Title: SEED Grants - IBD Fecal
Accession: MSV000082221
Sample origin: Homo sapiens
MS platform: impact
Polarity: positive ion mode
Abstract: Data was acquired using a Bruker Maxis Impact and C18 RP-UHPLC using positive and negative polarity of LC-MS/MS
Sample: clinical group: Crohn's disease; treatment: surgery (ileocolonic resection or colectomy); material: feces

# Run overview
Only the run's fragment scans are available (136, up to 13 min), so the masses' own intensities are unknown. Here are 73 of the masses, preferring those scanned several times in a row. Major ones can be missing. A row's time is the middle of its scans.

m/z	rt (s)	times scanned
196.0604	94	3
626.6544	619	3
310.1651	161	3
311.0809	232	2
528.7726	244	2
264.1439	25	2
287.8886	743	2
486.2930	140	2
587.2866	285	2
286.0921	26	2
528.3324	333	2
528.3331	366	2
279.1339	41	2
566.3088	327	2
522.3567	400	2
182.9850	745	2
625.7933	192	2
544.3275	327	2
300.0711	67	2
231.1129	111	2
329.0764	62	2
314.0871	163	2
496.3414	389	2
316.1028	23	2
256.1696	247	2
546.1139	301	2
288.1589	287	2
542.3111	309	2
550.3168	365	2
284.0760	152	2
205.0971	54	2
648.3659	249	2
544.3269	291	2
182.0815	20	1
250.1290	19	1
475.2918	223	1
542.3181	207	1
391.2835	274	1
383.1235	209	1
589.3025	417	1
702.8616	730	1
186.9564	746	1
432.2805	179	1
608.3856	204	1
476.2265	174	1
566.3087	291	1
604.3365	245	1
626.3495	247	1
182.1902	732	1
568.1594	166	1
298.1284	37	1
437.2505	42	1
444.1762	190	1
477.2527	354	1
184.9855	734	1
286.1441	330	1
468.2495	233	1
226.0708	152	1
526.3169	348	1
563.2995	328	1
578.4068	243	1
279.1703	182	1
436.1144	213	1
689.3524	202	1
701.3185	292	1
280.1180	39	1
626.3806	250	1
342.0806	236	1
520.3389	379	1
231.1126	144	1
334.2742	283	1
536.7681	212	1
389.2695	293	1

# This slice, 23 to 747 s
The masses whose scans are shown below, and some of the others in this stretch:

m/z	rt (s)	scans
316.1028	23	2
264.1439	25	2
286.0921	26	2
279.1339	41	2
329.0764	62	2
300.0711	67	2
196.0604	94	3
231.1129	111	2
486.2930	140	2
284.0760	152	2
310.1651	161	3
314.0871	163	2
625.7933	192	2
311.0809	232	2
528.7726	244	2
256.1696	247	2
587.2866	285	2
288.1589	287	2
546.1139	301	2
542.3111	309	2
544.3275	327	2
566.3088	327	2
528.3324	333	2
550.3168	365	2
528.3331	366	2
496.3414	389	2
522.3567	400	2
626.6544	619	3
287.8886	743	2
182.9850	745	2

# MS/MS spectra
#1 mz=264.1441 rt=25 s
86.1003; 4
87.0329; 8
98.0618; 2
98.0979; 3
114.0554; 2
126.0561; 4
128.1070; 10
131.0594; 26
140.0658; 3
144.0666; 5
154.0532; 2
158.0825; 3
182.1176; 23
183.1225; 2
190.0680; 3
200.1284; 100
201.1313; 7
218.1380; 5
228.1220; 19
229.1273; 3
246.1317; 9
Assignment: Likely formula C11H21NO6 ([M+H]+, ion C11H22NO6+). Likely class: Carboxylic acids and derivatives. A better scan would help confirm this.
Peaks:
126.0561 = C6H8NO2+
128.1070 = C7H14NO+
144.0666 = C6H10NO3+
182.1176 = C10H16NO2+
200.1284 = C10H18NO3+

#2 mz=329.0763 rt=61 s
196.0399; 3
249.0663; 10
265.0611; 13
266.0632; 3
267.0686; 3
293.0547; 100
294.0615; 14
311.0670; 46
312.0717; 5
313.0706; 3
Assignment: Precursor loses H2O to 311.0670, 2 H2O to 293.0547, CH2O2 + H2O to 265.0611. Candidate ion formulas, none certain: C12H19NaO7P+, score 0.53. Top candidate: [M+Na]+ of C12H19O7P. Assuming C12H19NaO7P+: assigned ions: 311.0670 C12H17NaO6P+, 265.0611 C11H15NaO4P+, 249.0663 C11H15NaO3P+.

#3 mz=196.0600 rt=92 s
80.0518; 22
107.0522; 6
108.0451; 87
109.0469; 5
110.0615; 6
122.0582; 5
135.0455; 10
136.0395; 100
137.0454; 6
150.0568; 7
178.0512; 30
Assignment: [M+H]+ of C9H9NO4, probably N-Acetyl Mesalazine, CC(=O)Nc1ccc(O)c(C(=O)O)c1. Likely class: Benzene and substituted derivatives.
Candidates for C9H9NO4 [M+H]+, with the chance of each:
N-Acetyl Mesalazine, CC(=O)Nc1ccc(O)c(C(=O)O)c1 86%
something else 14%
Peaks:
108.0451 = C6H6NO+
136.0395 = C7H6NO2+
178.0512 = C9H8NO3+

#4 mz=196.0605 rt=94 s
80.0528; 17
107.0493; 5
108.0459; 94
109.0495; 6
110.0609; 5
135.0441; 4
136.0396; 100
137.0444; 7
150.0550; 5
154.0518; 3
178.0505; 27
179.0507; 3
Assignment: [M+H]+ of C9H9NO4, probably N-Acetyl Mesalazine, CC(=O)Nc1ccc(O)c(C(=O)O)c1. Likely class: Benzene and substituted derivatives.
Candidates for C9H9NO4 [M+H]+, with the chance of each:
N-Acetyl Mesalazine, CC(=O)Nc1ccc(O)c(C(=O)O)c1 86%
something else 14%
Peaks:
107.0493 = C7H7O+
110.0609 = C6H8NO+
135.0441 = C8H7O2+
136.0396 = C7H6NO2+
150.0550 = C8H8NO2+
178.0505 = C9H8NO3+

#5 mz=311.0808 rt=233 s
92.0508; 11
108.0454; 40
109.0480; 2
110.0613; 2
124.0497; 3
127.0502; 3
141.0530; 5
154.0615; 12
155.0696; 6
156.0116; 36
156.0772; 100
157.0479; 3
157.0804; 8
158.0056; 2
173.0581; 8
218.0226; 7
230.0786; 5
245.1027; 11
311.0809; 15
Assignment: [M+H]+ of C12H14N4O4S, probably Sulfadimethoxine, COc1cc(NS(=O)(=O)c2ccc(N)cc2)nc(OC)n1. Likely class: Benzene and substituted derivatives.
Candidates for C12H14N4O4S [M+H]+, with the chance of each:
Sulfadimethoxine, COc1cc(NS(=O)(=O)c2ccc(N)cc2)nc(OC)n1 79%
sulphamoprine, COc1cc(OC)nc(NS(=O)(=O)c2ccc(N)cc2)n1 9%
Sulfadoxine, COc1ncnc(NS(=O)(=O)c2ccc(N)cc2)c1OC 5%
something else 7%
Peaks:
108.0454 = C6H6NO+
154.0615 = C6H8N3O2+ from *Nc1cc(OC)nc(OC)n1
156.0116 = C6H6NO2S+ from *S(=O)(=O)c1ccc(N)cc1
156.0772 = C6H10N3O2+ from *Nc1cc(OC)nc(OC)n1
218.0226 = C6H8N3O4S+ from *S(=O)(=O)Nc1cc(OC)nc(OC)n1
311.0809 = C12H15N4O4S+ (precursor)

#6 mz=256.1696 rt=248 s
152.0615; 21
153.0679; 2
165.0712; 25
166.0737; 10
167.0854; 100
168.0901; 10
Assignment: Candidate ion formulas, none certain: C17H22NO+, score 0.59. Top candidate: [M+H]+ of C17H21NO.

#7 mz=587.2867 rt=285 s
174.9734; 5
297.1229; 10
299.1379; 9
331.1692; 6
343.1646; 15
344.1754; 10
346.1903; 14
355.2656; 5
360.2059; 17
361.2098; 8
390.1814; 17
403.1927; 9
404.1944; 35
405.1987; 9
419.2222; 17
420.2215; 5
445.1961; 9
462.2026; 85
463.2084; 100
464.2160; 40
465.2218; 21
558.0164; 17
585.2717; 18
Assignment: Likely formula C33H38N4O6 ([M+H]+, ion C33H39N4O6+).

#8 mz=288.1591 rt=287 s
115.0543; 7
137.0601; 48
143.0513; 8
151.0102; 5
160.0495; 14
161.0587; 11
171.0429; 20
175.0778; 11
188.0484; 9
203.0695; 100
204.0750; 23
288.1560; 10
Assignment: Ion formula probably C17H22NO3+. A better scan would help confirm this.

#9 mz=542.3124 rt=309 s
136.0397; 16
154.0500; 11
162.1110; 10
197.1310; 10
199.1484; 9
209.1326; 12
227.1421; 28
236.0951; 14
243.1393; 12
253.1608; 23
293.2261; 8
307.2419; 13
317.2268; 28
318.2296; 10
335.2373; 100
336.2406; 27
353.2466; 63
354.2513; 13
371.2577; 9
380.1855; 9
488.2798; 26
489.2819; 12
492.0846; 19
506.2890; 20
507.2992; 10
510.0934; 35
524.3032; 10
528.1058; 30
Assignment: Precursor loses H2O to 524.3032. By mass alone: 154.0500 C7H8NO3+.

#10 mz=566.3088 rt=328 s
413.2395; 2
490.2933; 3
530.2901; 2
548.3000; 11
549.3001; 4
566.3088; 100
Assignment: Likely formula C31H45NO7 ([M+Na]+, ion C31H45NNaO7+).
Peaks:
490.2933 = C29H41NNaO4+
548.3000 = C31H43NNaO6+
566.3088 = C31H45NNaO7+ (precursor)

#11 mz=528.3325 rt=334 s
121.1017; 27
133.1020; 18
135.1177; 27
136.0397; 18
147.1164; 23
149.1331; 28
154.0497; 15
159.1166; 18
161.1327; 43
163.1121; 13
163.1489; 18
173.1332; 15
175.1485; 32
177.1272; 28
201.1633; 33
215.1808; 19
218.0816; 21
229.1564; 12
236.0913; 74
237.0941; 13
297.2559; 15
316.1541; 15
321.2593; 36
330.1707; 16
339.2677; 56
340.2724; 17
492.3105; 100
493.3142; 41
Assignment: Tentatively CC(CCC(=O)Nc1ccc(O)c(C(=O)O)c1)C1CCC2C3C(O)CC4CC(O)CCC4(C)C3CCC12C or a related isomer (C31H45NO6, [M+H]+). Likely class: Steroids and steroid derivatives.
Candidates for C31H45NO6 [M+H]+, with the chance of each:
CC(CCC(=O)Nc1ccc(O)c(C(=O)O)c1)C1CCC2C3C(O)CC4CC(O)CCC4(C)C3CCC12C 38%
something else 62%
Peaks:
121.1017 = C9H13+
133.1020 = C10H13+
135.1177 = C10H15+
136.0397 = C7H6NO2+
147.1164 = C11H15+
149.1331 = C11H17+
154.0497 = C7H8NO3+
159.1166 = C12H15+
161.1327 = C12H17+
163.1121 = C11H15O+
163.1489 = C12H19+
173.1332 = C13H17+
175.1485 = C13H19+
177.1272 = C12H17O+
201.1633 = C15H21+
215.1808 = C16H23+
218.0816 = C12H12NO3+
236.0913 = C12H14NO4+
316.1541 = C18H22NO4+
321.2593 = C24H33+
330.1707 = C19H24NO4+
339.2677 = C24H35O+
492.3105 = C31H42NO4+

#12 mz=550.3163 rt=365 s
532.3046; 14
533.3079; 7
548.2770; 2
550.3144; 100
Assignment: Ion formula probably C31H45NNaO6+. A better scan would help confirm this.
Candidates for C31H45NO6 [M+Na]+, with the chance of each:
CC(CCC(=O)Nc1ccc(O)c(C(=O)O)c1)C1CCC2C3CCC4CC(O)CCC4(C)C3CC(O)C12C (in silico) 9%
CC(CCC(=O)Nc1ccc(O)c(C(=O)O)c1)C1CCC2C3C(O)CC4CC(O)CCC4(C)C3CCC12C 3%
something else 88%
Peaks:
532.3046 = C31H43NNaO5+
550.3144 = C31H45NNaO6+ (precursor)

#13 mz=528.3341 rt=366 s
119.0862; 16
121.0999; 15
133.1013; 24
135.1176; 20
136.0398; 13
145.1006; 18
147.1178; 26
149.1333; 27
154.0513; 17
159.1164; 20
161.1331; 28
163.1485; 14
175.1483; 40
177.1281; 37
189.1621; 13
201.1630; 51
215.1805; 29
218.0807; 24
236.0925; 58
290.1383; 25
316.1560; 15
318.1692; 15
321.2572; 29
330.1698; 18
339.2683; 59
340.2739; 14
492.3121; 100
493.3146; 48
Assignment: Tentatively CC(CCC(=O)Nc1ccc(O)c(C(=O)O)c1)C1CCC2C3C(O)CC4CC(O)CCC4(C)C3CCC12C or a related isomer (C31H45NO6, [M+H]+). Likely class: Steroids and steroid derivatives.
Candidates for C31H45NO6 [M+H]+, with the chance of each:
CC(CCC(=O)Nc1ccc(O)c(C(=O)O)c1)C1CCC2C3C(O)CC4CC(O)CCC4(C)C3CCC12C 38%
something else 62%
Peaks:
119.0862 = C9H11+
133.1013 = C10H13+
135.1176 = C10H15+
136.0398 = C7H6NO2+
145.1006 = C11H13+
147.1178 = C11H15+
149.1333 = C11H17+
159.1164 = C12H15+
161.1331 = C12H17+
163.1485 = C12H19+
175.1483 = C13H19+
177.1281 = C12H17O+
215.1805 = C16H23+
218.0807 = C12H12NO3+
236.0925 = C12H14NO4+
290.1383 = C16H20NO4+
316.1560 = C18H22NO4+
321.2572 = C24H33+
330.1698 = C19H24NO4+
339.2683 = C24H35O+
492.3121 = C31H42NO4+

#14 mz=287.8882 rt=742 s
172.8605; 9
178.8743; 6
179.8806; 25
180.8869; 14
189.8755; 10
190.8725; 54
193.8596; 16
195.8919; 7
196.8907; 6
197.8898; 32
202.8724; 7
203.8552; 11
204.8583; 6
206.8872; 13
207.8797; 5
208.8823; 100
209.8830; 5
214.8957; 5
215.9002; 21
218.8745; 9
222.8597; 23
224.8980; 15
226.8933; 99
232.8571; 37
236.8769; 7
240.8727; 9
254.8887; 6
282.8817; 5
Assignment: Likely inorganic or metal-containing ion.

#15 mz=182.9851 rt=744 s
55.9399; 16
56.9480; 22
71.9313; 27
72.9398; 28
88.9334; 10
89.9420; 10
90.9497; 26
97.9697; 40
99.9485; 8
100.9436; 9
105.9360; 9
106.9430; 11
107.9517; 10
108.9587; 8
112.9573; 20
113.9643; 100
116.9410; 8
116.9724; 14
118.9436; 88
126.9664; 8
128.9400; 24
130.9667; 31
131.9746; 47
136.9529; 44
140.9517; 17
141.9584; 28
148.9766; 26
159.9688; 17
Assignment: Likely inorganic or metal-containing ion.

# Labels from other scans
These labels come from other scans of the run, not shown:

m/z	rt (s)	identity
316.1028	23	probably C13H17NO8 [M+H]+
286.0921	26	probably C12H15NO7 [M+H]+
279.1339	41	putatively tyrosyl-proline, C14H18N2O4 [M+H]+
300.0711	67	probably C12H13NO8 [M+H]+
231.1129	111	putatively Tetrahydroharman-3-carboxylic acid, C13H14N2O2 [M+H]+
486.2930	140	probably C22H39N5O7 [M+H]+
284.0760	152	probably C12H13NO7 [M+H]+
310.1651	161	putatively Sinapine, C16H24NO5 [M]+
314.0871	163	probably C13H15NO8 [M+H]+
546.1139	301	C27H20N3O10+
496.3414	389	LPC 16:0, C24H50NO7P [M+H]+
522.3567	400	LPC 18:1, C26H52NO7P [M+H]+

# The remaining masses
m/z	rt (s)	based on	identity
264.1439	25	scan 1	probably C11H21NO6 [M+H]+
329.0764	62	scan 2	unknown
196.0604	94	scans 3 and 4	likely N-Acetyl Mesalazine, C9H9NO4 [M+H]+
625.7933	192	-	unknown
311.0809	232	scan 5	likely Sulfadimethoxine, C12H14N4O4S [M+H]+, often an added standard
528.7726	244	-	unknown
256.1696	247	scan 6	unknown
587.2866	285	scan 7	probably C33H38N4O6 [M+H]+
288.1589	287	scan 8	tentatively C17H22NO3+
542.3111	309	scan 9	unknown
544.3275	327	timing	probably [M+H]+ of the molecule that gives 566.3088 (C31H45NO7)
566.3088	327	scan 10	probably C31H45NO7 [M+Na]+
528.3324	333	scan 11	tentatively CC(CCC(=O)Nc1ccc(O)c(C(=O)O)c1)C1CCC2C3C(O)CC4CC(O)CCC4(C)C3CCC12C or an isomer, C31H45NO6 [M+H]+
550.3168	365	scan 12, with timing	probably [M+Na]+ of the molecule that gives 528.3331 (C31H45NO6)
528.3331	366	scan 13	tentatively CC(CCC(=O)Nc1ccc(O)c(C(=O)O)c1)C1CCC2C3C(O)CC4CC(O)CCC4(C)C3CCC12C or an isomer, C31H45NO6 [M+H]+
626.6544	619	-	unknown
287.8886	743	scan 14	probably an inorganic or metal-containing ion
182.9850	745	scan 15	probably an inorganic or metal-containing ion

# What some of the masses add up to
- At 327 s, 2 masses probably come from one molecule, C31H45NO7: 566.3088 [M+Na]+ and 544.3275 [M+H]+.
- At 366 s, 2 masses probably come from one molecule, tentatively CC(CCC(=O)Nc1ccc(O)c(C(=O)O)c1)C1CCC2C3C(O)CC4CC(O)CCC4(C)C3CCC12C or an isomer (C31H45NO6): 528.3331 [M+H]+ and 550.3168 [M+Na]+.